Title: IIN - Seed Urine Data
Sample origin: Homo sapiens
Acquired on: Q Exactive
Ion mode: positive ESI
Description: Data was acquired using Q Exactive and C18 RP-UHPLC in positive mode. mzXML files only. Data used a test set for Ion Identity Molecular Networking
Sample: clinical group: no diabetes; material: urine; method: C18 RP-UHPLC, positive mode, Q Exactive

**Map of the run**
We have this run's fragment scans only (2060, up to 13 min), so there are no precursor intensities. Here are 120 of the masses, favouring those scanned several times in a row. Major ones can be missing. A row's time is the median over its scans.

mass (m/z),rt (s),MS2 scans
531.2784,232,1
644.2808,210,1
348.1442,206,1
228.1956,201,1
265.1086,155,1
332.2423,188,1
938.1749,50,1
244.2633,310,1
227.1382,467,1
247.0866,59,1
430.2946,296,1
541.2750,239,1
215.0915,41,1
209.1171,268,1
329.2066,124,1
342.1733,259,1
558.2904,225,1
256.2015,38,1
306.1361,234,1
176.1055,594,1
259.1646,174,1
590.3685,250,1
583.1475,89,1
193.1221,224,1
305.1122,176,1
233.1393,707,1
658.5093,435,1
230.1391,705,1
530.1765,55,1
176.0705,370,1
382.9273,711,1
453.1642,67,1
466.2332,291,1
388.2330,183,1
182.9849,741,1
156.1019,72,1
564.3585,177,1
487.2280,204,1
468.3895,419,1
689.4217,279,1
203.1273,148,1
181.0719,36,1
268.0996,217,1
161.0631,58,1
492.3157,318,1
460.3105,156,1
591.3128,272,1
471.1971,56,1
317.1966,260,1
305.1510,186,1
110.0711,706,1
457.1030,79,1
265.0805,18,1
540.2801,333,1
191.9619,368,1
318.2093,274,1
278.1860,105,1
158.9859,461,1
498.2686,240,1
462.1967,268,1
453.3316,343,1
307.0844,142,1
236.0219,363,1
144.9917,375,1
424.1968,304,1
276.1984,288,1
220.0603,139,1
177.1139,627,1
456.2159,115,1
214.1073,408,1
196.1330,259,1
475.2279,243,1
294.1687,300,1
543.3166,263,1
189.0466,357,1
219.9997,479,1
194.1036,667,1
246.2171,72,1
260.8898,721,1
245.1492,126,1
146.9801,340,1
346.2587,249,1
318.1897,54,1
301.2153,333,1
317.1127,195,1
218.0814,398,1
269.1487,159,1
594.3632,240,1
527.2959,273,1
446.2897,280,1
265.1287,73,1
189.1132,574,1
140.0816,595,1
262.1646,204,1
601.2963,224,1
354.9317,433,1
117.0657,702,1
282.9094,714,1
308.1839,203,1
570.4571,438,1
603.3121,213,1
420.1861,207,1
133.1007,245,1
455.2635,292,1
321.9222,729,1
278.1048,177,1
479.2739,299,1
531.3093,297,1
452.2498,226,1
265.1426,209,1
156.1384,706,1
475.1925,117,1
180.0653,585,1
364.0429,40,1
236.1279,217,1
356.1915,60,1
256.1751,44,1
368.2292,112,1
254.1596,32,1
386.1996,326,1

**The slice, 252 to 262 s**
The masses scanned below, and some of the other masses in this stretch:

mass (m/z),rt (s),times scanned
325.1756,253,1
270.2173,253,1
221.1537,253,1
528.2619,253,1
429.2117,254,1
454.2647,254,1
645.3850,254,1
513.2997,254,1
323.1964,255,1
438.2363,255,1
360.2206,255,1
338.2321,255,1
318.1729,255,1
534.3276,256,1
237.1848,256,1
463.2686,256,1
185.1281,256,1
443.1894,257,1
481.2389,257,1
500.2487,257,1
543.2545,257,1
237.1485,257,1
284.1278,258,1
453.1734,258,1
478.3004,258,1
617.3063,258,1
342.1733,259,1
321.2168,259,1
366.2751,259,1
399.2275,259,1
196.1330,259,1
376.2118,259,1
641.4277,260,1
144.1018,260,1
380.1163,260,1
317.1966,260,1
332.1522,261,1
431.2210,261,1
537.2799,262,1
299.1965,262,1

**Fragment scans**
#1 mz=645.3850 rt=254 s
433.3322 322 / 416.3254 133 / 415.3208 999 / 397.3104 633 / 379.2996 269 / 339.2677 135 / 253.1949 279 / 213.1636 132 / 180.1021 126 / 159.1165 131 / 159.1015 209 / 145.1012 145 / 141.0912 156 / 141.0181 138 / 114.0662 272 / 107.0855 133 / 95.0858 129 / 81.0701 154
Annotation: Ion formula probably C33H57O12+.
Fragment ions:
- 81.0701 C6H9+
- 95.0858 C7H11+
- 107.0855 C8H11+
- 141.0181 C6H5O4+
- 141.0912 C8H13O2+
- 145.1012 C11H13+
- 159.1015 C8H15O3+
- 159.1165 C12H15+
- 213.1636 C16H21+
- 253.1949 C19H25+
- 339.2677 C24H35O+
- 415.3208 C27H43O3+
- 433.3322 C27H45O4+

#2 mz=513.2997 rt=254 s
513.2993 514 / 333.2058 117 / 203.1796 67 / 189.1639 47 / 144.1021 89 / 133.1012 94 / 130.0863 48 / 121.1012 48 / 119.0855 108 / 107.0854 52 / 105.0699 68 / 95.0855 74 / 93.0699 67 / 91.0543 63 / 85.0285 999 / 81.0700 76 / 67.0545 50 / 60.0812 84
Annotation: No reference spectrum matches. Formula candidates: C26H45N2O6S+ 0.17. Fragments with one fitting formula: 144.1021 C7H14NO2+, 133.1012 C10H13+, 119.0855 C9H11+, 107.0854 C8H11+, 105.0699 C8H9+, 95.0855 C7H11+, 93.0699 C7H9+, 91.0543 C7H7+, 85.0285 C4H5O2+, 81.0700 C6H9+, 60.0812 C3H10N+. Often a marker: 85.0285 (the acylcarnitine marker); isomers are possible.

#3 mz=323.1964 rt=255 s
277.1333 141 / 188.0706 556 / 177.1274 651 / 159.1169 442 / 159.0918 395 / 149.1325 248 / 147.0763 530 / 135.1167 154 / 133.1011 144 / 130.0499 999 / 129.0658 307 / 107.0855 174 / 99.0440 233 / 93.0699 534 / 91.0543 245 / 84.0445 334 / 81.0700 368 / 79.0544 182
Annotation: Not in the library, but it fragments like FA 11:2 amide of glutamine offset by +12.0000 = +C. Ion C17H27N2O4+, neutral C17H26N2O4. The scaffold is a hypothesis.
Fragment ions:
- 79.0544 C6H7+
- 81.0700 C6H9+
- 84.0445 C4H6NO+
- 91.0543 C7H7+
- 93.0699 C7H9+
- 107.0855 C8H11+
- 129.0658 C5H9N2O2+
- 130.0499 C5H8NO3+
- 133.1011 C10H13+
- 135.1167 C10H15+
- 147.0763 C5H11N2O3+
- 149.1325 C11H17+
- 159.1169 C12H15+
- 177.1274 C12H17O+

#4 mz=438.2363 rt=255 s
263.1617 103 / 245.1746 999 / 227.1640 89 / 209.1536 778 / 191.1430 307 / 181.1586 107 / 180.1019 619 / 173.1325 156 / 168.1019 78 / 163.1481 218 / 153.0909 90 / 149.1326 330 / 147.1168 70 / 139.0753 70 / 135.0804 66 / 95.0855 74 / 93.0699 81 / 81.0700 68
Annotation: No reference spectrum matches. No formula scored well. Fragments with one fitting formula: 173.1325 C13H17+, 163.1481 C12H19+, 149.1326 C11H17+, 147.1168 C11H15+, 135.0804 C9H11O+, 95.0855 C7H11+, 93.0699 C7H9+, 81.0700 C6H9+.

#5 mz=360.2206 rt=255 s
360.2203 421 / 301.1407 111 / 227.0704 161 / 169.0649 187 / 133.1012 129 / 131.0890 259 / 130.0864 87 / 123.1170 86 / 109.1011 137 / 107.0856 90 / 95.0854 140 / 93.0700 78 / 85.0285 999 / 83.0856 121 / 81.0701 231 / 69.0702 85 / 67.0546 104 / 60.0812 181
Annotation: Ion formula probably C18H34NO4S+. A better scan would help confirm this.
Fragment ions:
- 60.0812 C3H10N+
- 67.0546 C5H7+
- 69.0702 C5H9+
- 81.0701 C6H9+
- 83.0856 C6H11+
- 85.0285 C4H5O2+
- 93.0700 C7H9+
- 95.0854 C7H11+
- 107.0856 C8H11+
- 109.1011 C8H13+
- 123.1170 C9H15+
- 130.0864 C6H12NO2+
- 131.0890 C7H15S+
- 133.1012 C10H13+
- 169.0649 C12H9O+
- 360.2203 C18H34NO4S+ (precursor)

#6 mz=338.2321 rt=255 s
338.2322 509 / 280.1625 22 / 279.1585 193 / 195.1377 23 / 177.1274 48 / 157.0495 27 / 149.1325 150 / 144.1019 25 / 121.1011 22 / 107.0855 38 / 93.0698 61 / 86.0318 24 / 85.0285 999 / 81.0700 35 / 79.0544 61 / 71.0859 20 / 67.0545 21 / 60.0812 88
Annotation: Level 3: CAR 12:3 | C19H31NO4 | [M+H]+.
Fragment ions:
- 60.0812 C3H10N+
- 79.0544 C6H7+
- 85.0285 C4H5O2+
- 93.0698 C7H9+
- 149.1325 C11H17+
- 177.1274 C12H17O+
- 279.1585 C16H23O4+ loss of C3H9N
- 338.2322 C19H32NO4+ (precursor)

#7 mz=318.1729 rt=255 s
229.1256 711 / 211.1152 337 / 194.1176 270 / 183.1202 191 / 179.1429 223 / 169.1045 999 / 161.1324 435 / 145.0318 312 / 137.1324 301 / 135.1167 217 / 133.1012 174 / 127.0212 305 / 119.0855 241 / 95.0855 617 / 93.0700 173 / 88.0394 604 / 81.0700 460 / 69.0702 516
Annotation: C15H28NO4S+; most likely C15H27NO4S as [M+H]+. No structure assigned.
Fragment ions:
- 69.0702 C5H9+
- 81.0700 C6H9+
- 88.0394 C3H6NO2+
- 93.0700 C7H9+
- 95.0855 C7H11+
- 119.0855 C9H11+
- 127.0212 C6H7OS+
- 133.1012 C10H13+
- 135.1167 C10H15+
- 137.1324 C10H17+
- 145.0318 C6H9O2S+
- 161.1324 C12H17+
- 169.1045 C10H17S+
- 179.1429 C12H19O+
- 183.1202 C11H19S+
- 194.1176 C11H16NO2+
- 211.1152 C12H19OS+
- 229.1256 C12H21O2S+ loss of C3H7NO2
Possible structures for C15H27NO4S [M+H]+ (probability):
- CCCCCCC=CCC(CC(=O)O)SCC(N)C(=O)O (in silico) 0.05
- CCCCCCCC1CC(SCC(N)C(=O)O)CC(=O)O1 (in silico) 0.05
- not listed 0.90

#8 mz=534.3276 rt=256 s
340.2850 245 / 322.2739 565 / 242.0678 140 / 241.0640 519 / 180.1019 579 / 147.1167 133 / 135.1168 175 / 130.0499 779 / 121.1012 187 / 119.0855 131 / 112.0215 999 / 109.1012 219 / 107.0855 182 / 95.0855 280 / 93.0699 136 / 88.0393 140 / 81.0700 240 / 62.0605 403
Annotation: C26H48NO10+; most likely C26H47NO10 as [M+H]+. No structure assigned. A better scan would help confirm this.
Fragment ions:
- 62.0605 C2H8NO+
- 81.0700 C6H9+
- 88.0393 C3H6NO2+
- 93.0699 C7H9+
- 95.0855 C7H11+
- 107.0855 C8H11+
- 109.1012 C8H13+
- 119.0855 C9H11+
- 121.1012 C9H13+
- 130.0499 C5H8NO3+
- 135.1168 C10H15+
- 147.1167 C11H15+
- 180.1019 C10H14NO2+
- 322.2739 C20H36NO2+
- 340.2850 C20H38NO3+

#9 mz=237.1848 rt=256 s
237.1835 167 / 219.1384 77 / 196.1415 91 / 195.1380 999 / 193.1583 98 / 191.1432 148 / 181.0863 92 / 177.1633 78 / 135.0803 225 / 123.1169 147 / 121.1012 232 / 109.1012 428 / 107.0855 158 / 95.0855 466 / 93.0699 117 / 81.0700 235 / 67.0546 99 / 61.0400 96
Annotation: C15H25O2+; most likely C15H24O2 as [M+H]+. No structure assigned.
Fragment ions:
- 67.0546 C5H7+
- 81.0700 C6H9+
- 93.0699 C7H9+
- 95.0855 C7H11+
- 107.0855 C8H11+
- 109.1012 C8H13+
- 121.1012 C9H13+
- 123.1169 C9H15+
- 135.0803 C9H11O+
- 177.1633 C13H21+ loss of C2H4O2
- 191.1432 C13H19O+ loss of C2H6O
- 193.1583 C13H21O+ loss of C2H4O
- 195.1380 C12H19O2+ loss of C3H6
- 237.1835 C15H25O2+ (precursor)

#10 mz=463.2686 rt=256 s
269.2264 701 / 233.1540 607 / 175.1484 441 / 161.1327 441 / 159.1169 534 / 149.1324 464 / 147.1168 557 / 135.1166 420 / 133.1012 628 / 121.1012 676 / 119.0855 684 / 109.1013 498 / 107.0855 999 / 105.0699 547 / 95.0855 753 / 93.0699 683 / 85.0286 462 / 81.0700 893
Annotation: Ion formula probably C26H39O7+.
Fragment ions:
- 81.0700 C6H9+
- 85.0286 C4H5O2+
- 93.0699 C7H9+
- 95.0855 C7H11+
- 105.0699 C8H9+
- 107.0855 C8H11+
- 109.1013 C8H13+
- 119.0855 C9H11+
- 121.1012 C9H13+
- 133.1012 C10H13+
- 135.1166 C10H15+
- 147.1168 C11H15+
- 149.1324 C11H17+
- 159.1169 C12H15+
- 161.1327 C12H17+
- 175.1484 C13H19+
- 233.1540 C15H21O2+
- 269.2264 C20H29+

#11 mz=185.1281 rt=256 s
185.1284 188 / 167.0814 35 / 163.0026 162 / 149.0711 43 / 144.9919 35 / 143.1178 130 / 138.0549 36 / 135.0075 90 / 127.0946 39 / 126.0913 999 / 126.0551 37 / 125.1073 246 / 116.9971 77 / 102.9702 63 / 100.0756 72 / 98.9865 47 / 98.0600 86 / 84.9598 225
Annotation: C9H17N2O2+; most likely C9H16N2O2 as [M+H]+. No structure assigned.
Fragment ions:
- 98.0600 C5H8NO+ loss of C4H9NO
- 100.0756 C5H10NO+ loss of C4H7NO
- 125.1073 C7H13N2+ loss of C2H4O2
- 126.0913 C7H12NO+ loss of C2H5NO
- 143.1178 C7H15N2O+ loss of C2H2O
- 185.1284 C9H17N2O2+ (precursor)
Possible structures for C9H16N2O2 [M+H]+ (probability):
- N-[3-(2-oxopyrrolidin-1-yl)propyl]acetamide, CC(=O)NCCCN1CCCC1=O 0.46
- not listed 0.54

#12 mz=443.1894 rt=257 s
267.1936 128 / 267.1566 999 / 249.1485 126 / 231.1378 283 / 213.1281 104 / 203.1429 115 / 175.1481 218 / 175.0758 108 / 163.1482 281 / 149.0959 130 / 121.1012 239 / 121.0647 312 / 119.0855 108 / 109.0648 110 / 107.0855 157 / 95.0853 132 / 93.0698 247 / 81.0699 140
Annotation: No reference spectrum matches. Formula candidates: C19H32NaO10+ 0.16. Losses from the precursor: C6H8O6 to 267.1566, C12H20O10 to 119.0855. Fragments with one fitting formula: 163.1482 C12H19+, 149.0959 C10H13O+, 121.1012 C9H13+, 121.0647 C8H9O+, 119.0855 C9H11+, 109.0648 C7H9O+, 107.0855 C8H11+, 95.0853 C7H11+, 93.0698 C7H9+, 81.0699 C6H9+.

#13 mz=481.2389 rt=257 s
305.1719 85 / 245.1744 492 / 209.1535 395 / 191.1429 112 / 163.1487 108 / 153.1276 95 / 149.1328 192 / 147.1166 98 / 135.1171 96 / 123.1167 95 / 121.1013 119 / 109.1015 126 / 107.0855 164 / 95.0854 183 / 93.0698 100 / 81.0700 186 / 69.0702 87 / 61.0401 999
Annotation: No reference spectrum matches. Formula candidates: C20H37N2O11+ 0.61. If C20H37N2O11+: peaks explained: 305.1719 C13H25N2O6+, 245.1744 C13H25O4+, 209.1535 C13H21O2+, 191.1429 C13H19O+, 163.1487 C12H19+, 153.1276 C10H17O+, 149.1328 C11H17+, 147.1166 C11H15+, 135.1171 C10H15+, 123.1167 C9H15+, 121.1013 C9H13+, 109.1015 C8H13+, 107.0855 C8H11+, 95.0854 C7H11+, 93.0698 C7H9+, 81.0700 C6H9+, 69.0702 C5H9+.

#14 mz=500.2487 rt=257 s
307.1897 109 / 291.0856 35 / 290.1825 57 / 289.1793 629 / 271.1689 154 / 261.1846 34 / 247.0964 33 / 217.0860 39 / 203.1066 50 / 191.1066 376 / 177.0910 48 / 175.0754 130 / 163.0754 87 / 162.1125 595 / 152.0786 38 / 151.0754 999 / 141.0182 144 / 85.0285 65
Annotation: Composition C24H38NO10+; not identified further.
Fragment ions:
- 85.0285 C4H5O2+
- 141.0182 C6H5O4+
- 151.0754 C9H11O2+
- 162.1125 C7H16NO3+
- 163.0754 C10H11O2+
- 175.0754 C11H11O2+
- 177.0910 C11H13O2+
- 191.1066 C12H15O2+
- 203.1066 C13H15O2+
- 271.1689 C18H23O2+
- 289.1793 C18H25O3+
- 307.1897 C18H27O4+

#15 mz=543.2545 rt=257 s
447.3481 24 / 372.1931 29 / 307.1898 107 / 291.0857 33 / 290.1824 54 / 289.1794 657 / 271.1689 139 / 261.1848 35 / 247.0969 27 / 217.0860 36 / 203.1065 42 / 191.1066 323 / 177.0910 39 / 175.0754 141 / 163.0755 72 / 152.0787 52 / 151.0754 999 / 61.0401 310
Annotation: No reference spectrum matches. Formula candidates: C25H39N2O11+ 0.45.

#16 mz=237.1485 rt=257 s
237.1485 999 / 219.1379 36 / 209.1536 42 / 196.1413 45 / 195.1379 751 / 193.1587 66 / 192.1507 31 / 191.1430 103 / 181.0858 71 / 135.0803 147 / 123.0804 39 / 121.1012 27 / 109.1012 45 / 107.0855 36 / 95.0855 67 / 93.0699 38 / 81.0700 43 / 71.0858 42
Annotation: Composition C14H21O3+; not identified further.
Fragment ions:
- 71.0858 C5H11+
- 81.0700 C6H9+
- 93.0699 C7H9+
- 95.0855 C7H11+
- 107.0855 C8H11+
- 109.1012 C8H13+
- 123.0804 C8H11O+
- 135.0803 C9H11O+
- 181.0858 C10H13O3+ loss of C4H8
- 191.1430 C13H19O+ loss of CH2O2
- 193.1587 C13H21O+ loss of CO2
- 195.1379 C12H19O2+ loss of C2H2O
- 209.1536 C13H21O2+ loss of CO
- 219.1379 C14H19O2+ loss of H2O
- 237.1485 C14H21O3+ (precursor)

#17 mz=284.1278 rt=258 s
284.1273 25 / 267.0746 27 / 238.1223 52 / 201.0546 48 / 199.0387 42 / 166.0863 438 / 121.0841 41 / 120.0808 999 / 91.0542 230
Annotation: Level 2: C17H17NO3 | [M+H]+ | O=C(Cc1ccccc1)NC(Cc1ccccc1)C(=O)O.
Fragment ions:
- 91.0542 C7H7+ benzyl/tropylium
- 120.0808 C8H10N+ phenylalanine immonium
- 166.0863 C9H12NO2+ from *NC(Cc1ccccc1)C(=O)O
- 238.1223 C16H16NO+ loss of CH2O2
- 284.1273 C17H18NO3+ (precursor)

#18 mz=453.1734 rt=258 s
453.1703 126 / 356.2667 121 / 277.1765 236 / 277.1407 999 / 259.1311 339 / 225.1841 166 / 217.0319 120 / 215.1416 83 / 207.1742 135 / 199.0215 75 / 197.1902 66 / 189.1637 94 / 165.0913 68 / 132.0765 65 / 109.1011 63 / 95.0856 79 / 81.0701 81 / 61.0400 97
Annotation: C20H30NaO10+; most likely C20H30O10 as [M+Na]+. No structure assigned.
Fragment ions:
- 81.0701 C6H9+
- 95.0856 C7H11+
- 109.1011 C8H13+
- 165.0913 C10H13O2+
- 189.1637 C14H21+
- 197.1902 C13H25O+
- 199.0215 C6H8NaO6+
- 207.1742 C14H23O+
- 217.0319 C6H10NaO7+
- 225.1841 C14H25O2+
- 259.1311 C14H20NaO3+
- 277.1407 C14H22NaO4+
- 277.1765 C15H26NaO3+
- 453.1703 C20H30NaO10+ (precursor)

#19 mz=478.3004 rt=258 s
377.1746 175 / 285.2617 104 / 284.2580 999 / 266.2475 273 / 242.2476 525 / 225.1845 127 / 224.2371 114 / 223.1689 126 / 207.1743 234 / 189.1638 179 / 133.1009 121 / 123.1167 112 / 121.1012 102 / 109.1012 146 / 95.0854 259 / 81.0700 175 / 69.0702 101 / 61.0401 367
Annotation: Ion formula probably C23H44NO9+.
Fragment ions:
- 69.0702 C5H9+
- 81.0700 C6H9+
- 95.0854 C7H11+
- 109.1012 C8H13+
- 121.1012 C9H13+
- 123.1167 C9H15+
- 133.1009 C10H13+
- 189.1638 C14H21+
- 207.1743 C14H23O+
- 223.1689 C14H23O2+
- 224.2371 C15H30N+
- 225.1845 C14H25O2+
- 242.2476 C15H32NO+
- 266.2475 C17H32NO+
- 284.2580 C17H34NO2+

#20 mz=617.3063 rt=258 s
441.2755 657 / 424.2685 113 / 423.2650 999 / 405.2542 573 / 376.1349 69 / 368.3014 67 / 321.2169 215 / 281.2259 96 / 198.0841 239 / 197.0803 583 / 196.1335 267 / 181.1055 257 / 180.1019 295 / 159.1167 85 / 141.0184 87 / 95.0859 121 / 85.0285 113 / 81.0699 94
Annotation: Ion formula probably C32H45N2O10+.
Fragment ions:
- 81.0699 C6H9+
- 85.0285 C4H5O2+
- 95.0859 C7H11+
- 141.0184 C6H5O4+
- 159.1167 C12H15+
- 180.1019 C10H14NO2+
- 196.1335 C11H18NO2+
- 197.0803 C10H13O4+
- 281.2259 C21H29+
- 321.2169 C18H29N2O3+
- 405.2542 C26H33N2O2+
- 423.2650 C26H35N2O3+
- 441.2755 C26H37N2O4+

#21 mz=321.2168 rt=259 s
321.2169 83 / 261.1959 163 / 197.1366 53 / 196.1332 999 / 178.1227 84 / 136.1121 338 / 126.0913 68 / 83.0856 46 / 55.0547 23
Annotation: Ion formula probably C18H29N2O3+.
Fragment ions:
- 83.0856 C6H11+
- 126.0913 C7H12NO+
- 136.1121 C9H14N+
- 178.1227 C11H16NO+
- 196.1332 C11H18NO2+
- 261.1959 C16H25N2O+ loss of C2H4O2
- 321.2169 C18H29N2O3+ (precursor)

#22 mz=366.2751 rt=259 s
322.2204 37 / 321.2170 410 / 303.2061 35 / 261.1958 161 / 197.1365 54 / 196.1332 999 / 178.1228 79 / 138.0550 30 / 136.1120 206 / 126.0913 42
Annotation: C20H36N3O3+; most likely C20H35N3O3 as [M+H]+. No structure assigned.
Fragment ions:
- 126.0913 C7H12NO+
- 136.1120 C9H14N+
- 178.1228 C11H16NO+
- 196.1332 C11H18NO2+
- 261.1958 C16H25N2O+
- 321.2170 C18H29N2O3+ loss of C2H7N

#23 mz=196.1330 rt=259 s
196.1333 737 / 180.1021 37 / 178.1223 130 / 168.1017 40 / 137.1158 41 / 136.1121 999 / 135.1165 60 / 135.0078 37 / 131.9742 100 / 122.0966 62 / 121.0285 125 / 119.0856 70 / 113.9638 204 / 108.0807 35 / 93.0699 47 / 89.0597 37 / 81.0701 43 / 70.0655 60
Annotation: Composition C11H18NO2+; not identified further.
Fragment ions:
- 70.0655 C4H8N+
- 81.0701 C6H9+
- 93.0699 C7H9+
- 119.0856 C9H11+ loss of C2H7NO2
- 122.0966 C8H12N+ loss of C3H6O2
- 135.1165 C10H15+ loss of CH3NO2
- 136.1121 C9H14N+ loss of C2H4O2
- 178.1223 C11H16NO+ loss of H2O
- 196.1333 C11H18NO2+ (precursor)

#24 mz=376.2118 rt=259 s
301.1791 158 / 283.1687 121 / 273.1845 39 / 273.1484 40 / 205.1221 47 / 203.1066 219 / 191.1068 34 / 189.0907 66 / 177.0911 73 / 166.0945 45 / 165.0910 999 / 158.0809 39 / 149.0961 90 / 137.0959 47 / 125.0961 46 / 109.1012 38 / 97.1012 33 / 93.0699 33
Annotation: Composition C21H30NO5+; not identified further.
Fragment ions:
- 125.0961 C8H13O+
- 137.0959 C9H13O+
- 149.0961 C10H13O+
- 165.0910 C10H13O2+
- 177.0911 C11H13O2+
- 189.0907 C12H13O2+
- 203.1066 C13H15O2+
- 205.1221 C13H17O2+
- 283.1687 C19H23O2+ loss of C2H7NO3
- 301.1791 C19H25O3+ loss of C2H5NO2

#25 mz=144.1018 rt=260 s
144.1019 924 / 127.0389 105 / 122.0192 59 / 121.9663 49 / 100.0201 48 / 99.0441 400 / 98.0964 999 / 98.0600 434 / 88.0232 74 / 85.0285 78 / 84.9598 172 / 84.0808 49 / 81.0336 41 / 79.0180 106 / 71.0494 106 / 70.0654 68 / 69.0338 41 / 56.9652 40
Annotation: Composition C7H14NO2+; not identified further.
Fragment ions:
- 69.0338 C4H5O+ loss of C3H9NO
- 70.0654 C4H8N+ loss of C3H6O2
- 71.0494 C4H7O+ loss of C3H7NO
- 79.0180 C5H3O+
- 81.0336 C5H5O+
- 84.0808 C5H10N+ loss of C2H4O2
- 85.0285 C4H5O2+ loss of C3H9N
- 98.0600 C5H8NO+ loss of C2H6O
- 98.0964 C6H12N+ loss of CH2O2
- 99.0441 C5H7O2+ loss of C2H7N
- 144.1019 C7H14NO2+ (precursor)

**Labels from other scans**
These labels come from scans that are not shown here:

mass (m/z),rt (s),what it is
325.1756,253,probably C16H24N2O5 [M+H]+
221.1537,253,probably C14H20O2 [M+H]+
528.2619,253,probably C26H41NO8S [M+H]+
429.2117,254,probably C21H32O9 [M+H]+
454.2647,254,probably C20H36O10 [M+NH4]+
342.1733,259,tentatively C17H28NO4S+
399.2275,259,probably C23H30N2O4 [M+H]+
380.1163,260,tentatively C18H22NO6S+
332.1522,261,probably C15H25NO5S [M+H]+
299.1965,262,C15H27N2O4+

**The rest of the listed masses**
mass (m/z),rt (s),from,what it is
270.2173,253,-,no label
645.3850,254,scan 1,tentatively C33H57O12+
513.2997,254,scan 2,no label
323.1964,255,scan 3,C17H27N2O4+
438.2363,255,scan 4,no label
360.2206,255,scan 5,tentatively C18H34NO4S+
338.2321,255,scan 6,"CAR 12:3, C19H31NO4 [M+H]+"
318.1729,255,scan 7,probably C15H27NO4S [M+H]+
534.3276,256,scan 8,probably C26H47NO10 [M+H]+
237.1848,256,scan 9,probably C15H24O2 [M+H]+
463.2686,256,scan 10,tentatively C26H39O7+
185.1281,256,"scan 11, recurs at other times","probably C9H16N2O2 [M+H]+ (perhaps background, or a peak's tail)"
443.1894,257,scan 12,no label
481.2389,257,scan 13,no label
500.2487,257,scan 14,C24H38NO10+
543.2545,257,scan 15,no label
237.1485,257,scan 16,C14H21O3+
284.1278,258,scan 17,"putatively O=C(Cc1ccccc1)NC(Cc1ccccc1)C(=O)O, C17H17NO3 [M+H]+"
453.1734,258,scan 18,probably C20H30O10 [M+Na]+
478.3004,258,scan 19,tentatively C23H44NO9+
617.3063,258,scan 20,tentatively C32H45N2O10+
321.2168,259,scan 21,tentatively C18H29N2O3+
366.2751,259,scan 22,probably C20H35N3O3 [M+H]+
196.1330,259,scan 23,C11H18NO2+
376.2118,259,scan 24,C21H30NO5+
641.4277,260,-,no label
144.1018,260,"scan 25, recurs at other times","C7H14NO2+ (perhaps background, or a peak's tail)"
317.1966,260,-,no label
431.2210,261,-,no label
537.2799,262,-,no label